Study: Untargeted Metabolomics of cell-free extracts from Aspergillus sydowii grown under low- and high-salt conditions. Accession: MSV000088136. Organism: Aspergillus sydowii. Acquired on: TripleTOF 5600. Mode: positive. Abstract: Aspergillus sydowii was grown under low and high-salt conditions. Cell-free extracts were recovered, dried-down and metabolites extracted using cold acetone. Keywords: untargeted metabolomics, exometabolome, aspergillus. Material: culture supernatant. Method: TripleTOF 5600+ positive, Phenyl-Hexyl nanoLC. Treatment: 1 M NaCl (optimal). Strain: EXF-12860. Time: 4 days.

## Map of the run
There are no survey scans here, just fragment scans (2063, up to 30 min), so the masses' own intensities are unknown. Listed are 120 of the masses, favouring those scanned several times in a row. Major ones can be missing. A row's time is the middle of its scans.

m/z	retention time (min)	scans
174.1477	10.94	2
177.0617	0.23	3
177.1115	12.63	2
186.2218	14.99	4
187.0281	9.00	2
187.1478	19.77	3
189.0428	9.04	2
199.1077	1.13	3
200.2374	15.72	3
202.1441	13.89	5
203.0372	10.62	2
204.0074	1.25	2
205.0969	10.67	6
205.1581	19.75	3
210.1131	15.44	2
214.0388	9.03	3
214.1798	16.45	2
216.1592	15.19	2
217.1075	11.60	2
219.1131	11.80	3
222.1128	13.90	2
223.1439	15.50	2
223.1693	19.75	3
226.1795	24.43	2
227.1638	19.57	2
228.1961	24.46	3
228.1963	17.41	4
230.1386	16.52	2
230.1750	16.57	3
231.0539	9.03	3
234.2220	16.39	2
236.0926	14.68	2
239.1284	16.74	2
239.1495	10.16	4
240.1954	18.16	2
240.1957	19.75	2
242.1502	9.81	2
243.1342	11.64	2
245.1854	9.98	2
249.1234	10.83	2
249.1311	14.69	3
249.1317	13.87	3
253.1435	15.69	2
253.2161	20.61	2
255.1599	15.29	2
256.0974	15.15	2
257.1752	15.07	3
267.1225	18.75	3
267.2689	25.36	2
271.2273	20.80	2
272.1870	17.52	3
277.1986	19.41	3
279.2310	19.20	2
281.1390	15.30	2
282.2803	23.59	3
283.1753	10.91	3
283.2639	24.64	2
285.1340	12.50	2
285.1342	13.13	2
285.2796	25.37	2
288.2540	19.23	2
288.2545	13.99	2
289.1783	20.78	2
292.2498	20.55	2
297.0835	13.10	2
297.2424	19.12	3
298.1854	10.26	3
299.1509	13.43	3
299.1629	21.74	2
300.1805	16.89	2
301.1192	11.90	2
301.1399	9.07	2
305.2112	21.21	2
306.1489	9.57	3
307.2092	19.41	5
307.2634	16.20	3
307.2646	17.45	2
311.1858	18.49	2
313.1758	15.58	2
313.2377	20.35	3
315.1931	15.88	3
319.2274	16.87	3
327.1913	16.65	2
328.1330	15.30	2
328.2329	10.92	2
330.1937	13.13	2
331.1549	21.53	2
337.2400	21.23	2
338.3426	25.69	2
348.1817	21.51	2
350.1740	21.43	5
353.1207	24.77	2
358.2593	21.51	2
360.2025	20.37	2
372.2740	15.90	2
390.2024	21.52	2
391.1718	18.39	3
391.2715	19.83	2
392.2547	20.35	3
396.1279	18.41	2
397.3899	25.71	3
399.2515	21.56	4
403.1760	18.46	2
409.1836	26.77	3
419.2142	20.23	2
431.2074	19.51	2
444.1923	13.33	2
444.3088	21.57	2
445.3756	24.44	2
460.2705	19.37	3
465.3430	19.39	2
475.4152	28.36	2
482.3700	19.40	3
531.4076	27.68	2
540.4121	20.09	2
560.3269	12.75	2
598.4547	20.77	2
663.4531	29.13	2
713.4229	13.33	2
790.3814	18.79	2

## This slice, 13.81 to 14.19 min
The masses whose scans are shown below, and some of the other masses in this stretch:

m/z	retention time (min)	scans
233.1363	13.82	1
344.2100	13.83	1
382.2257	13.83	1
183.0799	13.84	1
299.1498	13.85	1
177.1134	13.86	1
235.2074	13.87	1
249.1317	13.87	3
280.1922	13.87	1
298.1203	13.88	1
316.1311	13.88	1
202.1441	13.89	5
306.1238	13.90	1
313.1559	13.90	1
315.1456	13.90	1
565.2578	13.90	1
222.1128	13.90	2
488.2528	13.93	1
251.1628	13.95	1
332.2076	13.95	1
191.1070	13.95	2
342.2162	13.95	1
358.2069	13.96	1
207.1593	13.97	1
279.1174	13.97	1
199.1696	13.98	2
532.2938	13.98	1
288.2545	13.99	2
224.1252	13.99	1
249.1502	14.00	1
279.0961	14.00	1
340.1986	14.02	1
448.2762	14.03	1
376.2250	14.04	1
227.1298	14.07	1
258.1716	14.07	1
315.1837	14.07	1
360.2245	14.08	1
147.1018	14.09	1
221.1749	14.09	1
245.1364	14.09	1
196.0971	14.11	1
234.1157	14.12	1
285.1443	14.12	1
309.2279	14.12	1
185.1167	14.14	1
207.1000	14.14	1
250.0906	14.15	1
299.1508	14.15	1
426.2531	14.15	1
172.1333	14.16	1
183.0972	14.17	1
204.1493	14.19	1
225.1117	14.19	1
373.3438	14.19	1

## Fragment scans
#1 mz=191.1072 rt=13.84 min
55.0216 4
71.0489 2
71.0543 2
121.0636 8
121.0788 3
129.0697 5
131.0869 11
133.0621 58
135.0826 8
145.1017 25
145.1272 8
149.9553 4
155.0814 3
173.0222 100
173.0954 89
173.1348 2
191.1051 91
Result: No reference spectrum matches. Formula: undetermined. Mass differences fit CH2O2 to 145.1017, C2H4O2 to 131.0869. Fragments with one fitting formula: 145.1017 C11H13+, 131.0869 C10H11+.

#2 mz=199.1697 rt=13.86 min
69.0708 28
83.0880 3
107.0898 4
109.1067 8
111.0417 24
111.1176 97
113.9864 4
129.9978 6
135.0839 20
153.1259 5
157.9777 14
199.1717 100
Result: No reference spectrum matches. Ranked ion formulas (unconfirmed): C12H23O2+, score 0.46. Fragments with one fitting formula: 111.1176 C8H15+, 69.0708 C5H9+.

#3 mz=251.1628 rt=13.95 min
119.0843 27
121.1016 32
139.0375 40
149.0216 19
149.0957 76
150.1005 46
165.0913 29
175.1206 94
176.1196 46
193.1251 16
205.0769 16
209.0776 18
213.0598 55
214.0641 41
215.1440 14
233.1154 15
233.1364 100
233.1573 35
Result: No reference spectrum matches. Formula: undetermined. Fragments with one fitting formula: 121.1016 C9H13+.

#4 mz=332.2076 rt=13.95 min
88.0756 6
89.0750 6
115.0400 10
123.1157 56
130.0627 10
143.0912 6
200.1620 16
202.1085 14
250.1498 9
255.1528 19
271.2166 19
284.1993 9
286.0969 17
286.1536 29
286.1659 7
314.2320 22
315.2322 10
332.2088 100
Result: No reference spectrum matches. Formula: undetermined. Mass differences fit C2H6O to 286.1659. Fragments with one fitting formula: 88.0756 C4H10NO+.

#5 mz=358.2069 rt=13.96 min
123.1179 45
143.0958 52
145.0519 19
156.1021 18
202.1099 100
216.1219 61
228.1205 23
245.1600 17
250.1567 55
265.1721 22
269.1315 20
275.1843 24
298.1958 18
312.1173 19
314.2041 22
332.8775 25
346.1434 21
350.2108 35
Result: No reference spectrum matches. Formula: undetermined. Fragments with one fitting formula: 123.1179 C9H15+.

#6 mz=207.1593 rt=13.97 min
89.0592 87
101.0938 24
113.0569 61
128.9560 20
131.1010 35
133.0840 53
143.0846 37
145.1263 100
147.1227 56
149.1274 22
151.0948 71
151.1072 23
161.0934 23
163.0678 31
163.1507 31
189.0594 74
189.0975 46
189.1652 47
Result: Tentative composition C10H23O4+.

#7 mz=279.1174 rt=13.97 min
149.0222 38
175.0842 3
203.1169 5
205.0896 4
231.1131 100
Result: Likely formula C14H18N2O2S ([M+H]+, ion C14H19N2O2S+). Estimated probability 0.96.
Possible structures for C14H18N2O2S [M+H]+ (probability):
  3-benzyl-6-(2-methylsulfanylethyl)piperazine-2,5-dione, CSCCC1NC(=O)C(Cc2ccccc2)NC1=O (in silico), p=0.20
  other, p=0.80
Annotated peaks:
  m/z 203.1169 C12H15N2O+ loss of C2H4OS
  m/z 231.1131 C13H15N2O2+ loss of CH4S

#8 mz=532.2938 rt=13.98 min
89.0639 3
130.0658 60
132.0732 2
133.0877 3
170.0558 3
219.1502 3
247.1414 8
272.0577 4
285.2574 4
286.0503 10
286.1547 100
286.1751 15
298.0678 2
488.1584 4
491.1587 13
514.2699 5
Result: Tentative composition C30H38N5O4+. Estimated probability 0.64.
Annotated peaks:
  m/z 130.0658 C9H8N+
  m/z 247.1414 C9H19N4O4+
  m/z 286.1547 C16H20N3O2+
  m/z 286.1751 C13H24N3O4+

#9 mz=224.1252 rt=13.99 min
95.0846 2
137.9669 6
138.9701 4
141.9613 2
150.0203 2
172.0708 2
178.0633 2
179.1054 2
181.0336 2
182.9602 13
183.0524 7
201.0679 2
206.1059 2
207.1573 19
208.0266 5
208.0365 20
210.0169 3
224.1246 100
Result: Composition C10H19NNaO3+; not identified further. Another ion of the same compound would help confirm this.

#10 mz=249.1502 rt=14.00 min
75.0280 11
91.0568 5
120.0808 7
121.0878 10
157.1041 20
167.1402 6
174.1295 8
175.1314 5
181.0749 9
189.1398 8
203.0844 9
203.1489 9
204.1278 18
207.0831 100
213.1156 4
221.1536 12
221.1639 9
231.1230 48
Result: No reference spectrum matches. Formula: undetermined. Mass differences fit CH3NO to 204.1278.

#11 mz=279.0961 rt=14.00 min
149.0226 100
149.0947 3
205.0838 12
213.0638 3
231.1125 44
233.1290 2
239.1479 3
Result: Tentative composition C18H16OP+. This scan alone may not settle the call. Some main peaks are unassigned, so the spectrum may be mixed.

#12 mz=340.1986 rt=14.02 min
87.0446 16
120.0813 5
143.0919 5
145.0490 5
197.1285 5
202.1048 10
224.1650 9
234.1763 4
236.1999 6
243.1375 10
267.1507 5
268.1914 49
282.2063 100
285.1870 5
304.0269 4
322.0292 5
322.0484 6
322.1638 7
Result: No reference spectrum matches. Formula: undetermined. Fragments with one fitting formula: 87.0446 C4H7O2+.

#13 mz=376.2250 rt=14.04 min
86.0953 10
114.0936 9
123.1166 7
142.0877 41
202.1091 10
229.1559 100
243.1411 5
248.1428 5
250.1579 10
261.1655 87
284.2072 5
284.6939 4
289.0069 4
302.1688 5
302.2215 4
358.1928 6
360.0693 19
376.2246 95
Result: Likely formula C20H29N3O4 ([M+H]+, ion C20H30N3O4+). Estimated probability 0.80.
Possible structures for C20H29N3O4 [M+H]+ (probability):
  CC(C)C(C(=O)N1CCCC1C(=O)O)N(C)C(=O)C(N)Cc1ccccc1 (in silico), p=0.20
  other, p=0.80
Annotated peaks:
  m/z 86.0953 C5H12N+
  m/z 123.1166 C9H15+
  m/z 142.0877 C7H12NO2+
  m/z 202.1091 C9H16NO4+
  m/z 229.1559 C11H21N2O3+
  m/z 248.1428 C18H18N+
  m/z 250.1579 C18H20N+
  m/z 302.2215 C18H28N3O+ loss of C2H2O3
  m/z 376.2246 C20H30N3O4+ (precursor)

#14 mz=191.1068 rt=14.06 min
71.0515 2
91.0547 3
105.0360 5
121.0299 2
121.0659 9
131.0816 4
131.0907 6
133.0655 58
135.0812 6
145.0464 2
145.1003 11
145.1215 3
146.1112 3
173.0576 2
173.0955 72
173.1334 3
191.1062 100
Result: Composition C12H15O2+; not identified further. Estimated probability 1.00.
Annotated peaks:
  m/z 91.0547 C7H7+
  m/z 121.0659 C8H9O+ loss of C4H6O
  m/z 133.0655 C9H9O+ loss of C3H6O
  m/z 135.0812 C9H11O+ loss of C3H4O
  m/z 145.1003 C11H13+ loss of CH2O2
  m/z 173.0955 C12H13O+ loss of H2O
  m/z 191.1062 C12H15O2+ (precursor)

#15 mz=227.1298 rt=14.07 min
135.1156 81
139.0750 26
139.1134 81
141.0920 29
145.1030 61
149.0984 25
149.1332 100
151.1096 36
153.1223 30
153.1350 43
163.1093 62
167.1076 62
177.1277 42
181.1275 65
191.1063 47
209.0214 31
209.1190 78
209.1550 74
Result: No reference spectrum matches. Formula: undetermined. Mass differences fit H2O to 209.1190, C2H4O2 to 167.1076. Fragments with one fitting formula: 149.1332 C11H17+, 141.0920 C8H13O2+.

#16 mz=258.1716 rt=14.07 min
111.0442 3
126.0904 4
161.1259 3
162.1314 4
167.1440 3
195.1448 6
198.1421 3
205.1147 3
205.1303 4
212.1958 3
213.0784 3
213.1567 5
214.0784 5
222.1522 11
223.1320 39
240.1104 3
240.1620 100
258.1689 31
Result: Tentative composition C13H24NO4+. This scan alone may not settle the call.

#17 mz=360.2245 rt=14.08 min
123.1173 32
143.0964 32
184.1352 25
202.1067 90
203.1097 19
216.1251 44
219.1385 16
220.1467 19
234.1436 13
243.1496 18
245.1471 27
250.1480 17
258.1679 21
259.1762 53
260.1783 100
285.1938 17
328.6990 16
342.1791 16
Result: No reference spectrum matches. Formula: undetermined. Mass differences fit C2H5NO2 to 285.1938. Fragments with one fitting formula: 123.1173 C9H15+.

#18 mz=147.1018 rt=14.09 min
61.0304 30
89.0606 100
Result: Likely formula C7H14O3 ([M+H]+, ion C7H15O3+). Estimated probability 0.85.
Possible structures for C7H14O3 [M+H]+ (probability):
  2-ethoxy-2,4-dimethyl-1,3-dioxolane, CCOC1(C)OCC(C)O1, p=0.07
  2-(ethoxymethyl)-4-methyl-1,3-dioxolane, CCOCC1OCC(C)O1, p=0.07
  4-ethoxy-2,2-dimethyl-1,3-dioxolane, CCOC1COC(C)(C)O1, p=0.05
  other, p=0.81
Annotated peaks:
  m/z 89.0606 C4H9O2+ loss of C3H6O

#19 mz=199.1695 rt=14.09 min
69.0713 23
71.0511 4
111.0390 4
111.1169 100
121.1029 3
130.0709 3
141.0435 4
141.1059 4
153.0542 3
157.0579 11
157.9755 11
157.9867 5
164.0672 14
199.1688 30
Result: Likely formula C12H22O2 ([M+H]+, ion C12H23O2+). This scan alone may not settle the call. Estimated probability 0.72.
Possible structures (probability):
  1-Octen-3-yl butyrate, C=CC(CCCCC)OC(=O)CCC as [M+H]+, p=0.11
  CC(C)C(=O)OCC(C)(C)C(O)C(C)C as [M+H-H2O]+, p=0.03
  other, p=0.86
Annotated peaks:
  m/z 69.0713 C5H9+
  m/z 111.1169 C8H15+ loss of C4H8O2
  m/z 199.1688 C12H23O2+ (precursor)

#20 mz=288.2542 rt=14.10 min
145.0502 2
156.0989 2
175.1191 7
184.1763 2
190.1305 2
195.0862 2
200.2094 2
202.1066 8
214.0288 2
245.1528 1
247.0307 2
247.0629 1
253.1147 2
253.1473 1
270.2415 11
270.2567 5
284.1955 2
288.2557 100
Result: Tentative composition C16H34NO3+.

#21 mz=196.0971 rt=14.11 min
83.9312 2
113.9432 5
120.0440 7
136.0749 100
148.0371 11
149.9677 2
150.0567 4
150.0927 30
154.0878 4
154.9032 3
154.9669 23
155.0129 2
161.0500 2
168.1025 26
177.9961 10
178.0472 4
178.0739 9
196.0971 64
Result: Tentative composition C10H14NO3+. Another ion of the same compound would help confirm this. Estimated probability 0.79.
Annotated peaks:
  m/z 150.0927 C9H12NO+ loss of CH2O2
  m/z 154.0878 C8H12NO2+ loss of C2H2O
  m/z 168.1025 C9H14NO2+ loss of CO
  m/z 196.0971 C10H14NO3+ (precursor)

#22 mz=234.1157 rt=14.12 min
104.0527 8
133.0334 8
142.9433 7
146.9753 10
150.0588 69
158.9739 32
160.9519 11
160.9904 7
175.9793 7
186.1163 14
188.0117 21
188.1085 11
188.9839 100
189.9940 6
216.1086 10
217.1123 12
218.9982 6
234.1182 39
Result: Likely calcium adduct ion: CaC10H21NONa+. Estimated probability 0.70.

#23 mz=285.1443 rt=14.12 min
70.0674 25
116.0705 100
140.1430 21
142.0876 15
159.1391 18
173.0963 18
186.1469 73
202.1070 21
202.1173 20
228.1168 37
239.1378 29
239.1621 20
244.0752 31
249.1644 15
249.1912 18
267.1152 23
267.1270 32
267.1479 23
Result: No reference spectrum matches. Formula: undetermined. Mass differences fit CH2O2 to 239.1378. Fragments with one fitting formula: 159.1391 C9H19O2+, 142.0876 C7H12NO2+, 140.1430 C9H18N+, 116.0705 C5H10NO2+.

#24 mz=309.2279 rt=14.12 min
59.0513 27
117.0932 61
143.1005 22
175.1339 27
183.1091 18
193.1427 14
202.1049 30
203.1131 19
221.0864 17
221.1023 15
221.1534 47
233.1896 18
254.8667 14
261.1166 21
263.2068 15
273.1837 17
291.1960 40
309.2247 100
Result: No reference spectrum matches. Formula: undetermined.

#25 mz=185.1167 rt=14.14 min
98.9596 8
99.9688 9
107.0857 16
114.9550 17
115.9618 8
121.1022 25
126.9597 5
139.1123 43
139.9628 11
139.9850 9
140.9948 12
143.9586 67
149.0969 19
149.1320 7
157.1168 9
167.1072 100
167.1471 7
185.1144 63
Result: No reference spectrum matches. Formula: undetermined. Mass differences fit H2O to 167.1072, 2 H2O to 149.0969, CH2O2 to 139.1123. Fragments with one fitting formula: 121.1022 C9H13+, 107.0857 C8H11+.

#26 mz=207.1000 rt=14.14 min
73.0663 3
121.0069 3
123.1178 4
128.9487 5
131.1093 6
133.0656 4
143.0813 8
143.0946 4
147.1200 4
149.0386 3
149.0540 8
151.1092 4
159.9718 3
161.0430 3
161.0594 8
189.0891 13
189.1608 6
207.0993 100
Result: Composition C10H16NaO3+; not identified further. Another ion of the same compound would help confirm this.

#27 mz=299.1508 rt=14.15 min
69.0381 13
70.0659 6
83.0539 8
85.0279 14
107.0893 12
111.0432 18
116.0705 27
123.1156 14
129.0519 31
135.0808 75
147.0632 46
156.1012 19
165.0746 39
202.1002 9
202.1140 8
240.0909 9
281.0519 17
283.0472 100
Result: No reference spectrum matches. Formula: undetermined. Fragments with one fitting formula: 116.0705 C5H10NO2+, 70.0659 C4H8N+.

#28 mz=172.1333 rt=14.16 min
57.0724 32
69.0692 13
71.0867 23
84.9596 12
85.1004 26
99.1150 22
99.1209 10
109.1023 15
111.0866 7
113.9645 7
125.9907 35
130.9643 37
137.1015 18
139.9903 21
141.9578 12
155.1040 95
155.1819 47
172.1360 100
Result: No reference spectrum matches. Formula: undetermined. Fragments with one fitting formula: 109.1023 C8H13+, 85.1004 C6H13+, 71.0867 C5H11+, 69.0692 C5H9+.

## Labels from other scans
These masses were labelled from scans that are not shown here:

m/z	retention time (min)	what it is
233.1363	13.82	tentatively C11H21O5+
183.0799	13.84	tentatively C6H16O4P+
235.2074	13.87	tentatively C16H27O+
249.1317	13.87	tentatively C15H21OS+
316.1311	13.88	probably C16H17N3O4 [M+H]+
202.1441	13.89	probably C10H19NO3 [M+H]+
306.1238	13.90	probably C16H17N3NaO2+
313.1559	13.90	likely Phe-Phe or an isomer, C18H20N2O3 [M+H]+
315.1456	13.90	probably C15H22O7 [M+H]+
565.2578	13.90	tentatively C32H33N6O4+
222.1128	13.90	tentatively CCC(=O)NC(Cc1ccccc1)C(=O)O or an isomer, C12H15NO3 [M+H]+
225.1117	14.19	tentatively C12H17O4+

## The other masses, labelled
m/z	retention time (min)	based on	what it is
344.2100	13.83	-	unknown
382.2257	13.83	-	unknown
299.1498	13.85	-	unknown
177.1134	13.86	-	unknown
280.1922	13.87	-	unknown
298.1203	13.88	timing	probably [M+H-H2O]+ of the molecule that gives 316.1311 (C16H17N3O4)
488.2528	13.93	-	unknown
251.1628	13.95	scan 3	unknown
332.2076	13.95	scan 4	unknown
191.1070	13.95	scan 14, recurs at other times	C12H15O2+ (perhaps background, or a peak's tail)
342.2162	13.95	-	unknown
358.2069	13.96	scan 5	unknown
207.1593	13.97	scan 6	tentatively C10H23O4+
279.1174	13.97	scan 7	probably C14H18N2O2S [M+H]+
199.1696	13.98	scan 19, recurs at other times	probably C12H22O2 [M+H]+ (perhaps background, or a peak's tail)
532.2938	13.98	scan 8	tentatively C30H38N5O4+
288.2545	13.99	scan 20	tentatively C16H34NO3+
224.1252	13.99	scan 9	probably C10H19NNaO3+
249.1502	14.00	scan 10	unknown
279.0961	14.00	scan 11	tentatively C18H16OP+ (the spectrum may be mixed)
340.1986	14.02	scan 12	unknown
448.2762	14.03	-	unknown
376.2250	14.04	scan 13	probably C20H29N3O4 [M+H]+
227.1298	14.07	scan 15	unknown
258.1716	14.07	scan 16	tentatively C13H24NO4+
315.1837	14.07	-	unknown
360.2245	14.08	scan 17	unknown
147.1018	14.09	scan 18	probably C7H14O3 [M+H]+
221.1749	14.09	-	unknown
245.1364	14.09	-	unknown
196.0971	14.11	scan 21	tentatively C10H14NO3+
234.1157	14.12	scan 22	probably a calcium adduct ion
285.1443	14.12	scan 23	unknown
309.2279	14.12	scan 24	unknown
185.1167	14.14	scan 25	unknown
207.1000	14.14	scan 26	probably C10H16NaO3+
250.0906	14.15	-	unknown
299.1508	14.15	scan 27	unknown
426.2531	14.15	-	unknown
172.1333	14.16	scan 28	unknown
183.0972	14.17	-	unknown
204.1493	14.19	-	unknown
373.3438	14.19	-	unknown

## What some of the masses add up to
- At 13.88 min, 2 masses probably come from one molecule, C16H17N3O4: 316.1311 [M+H]+ and 298.1203 [M+H-H2O]+.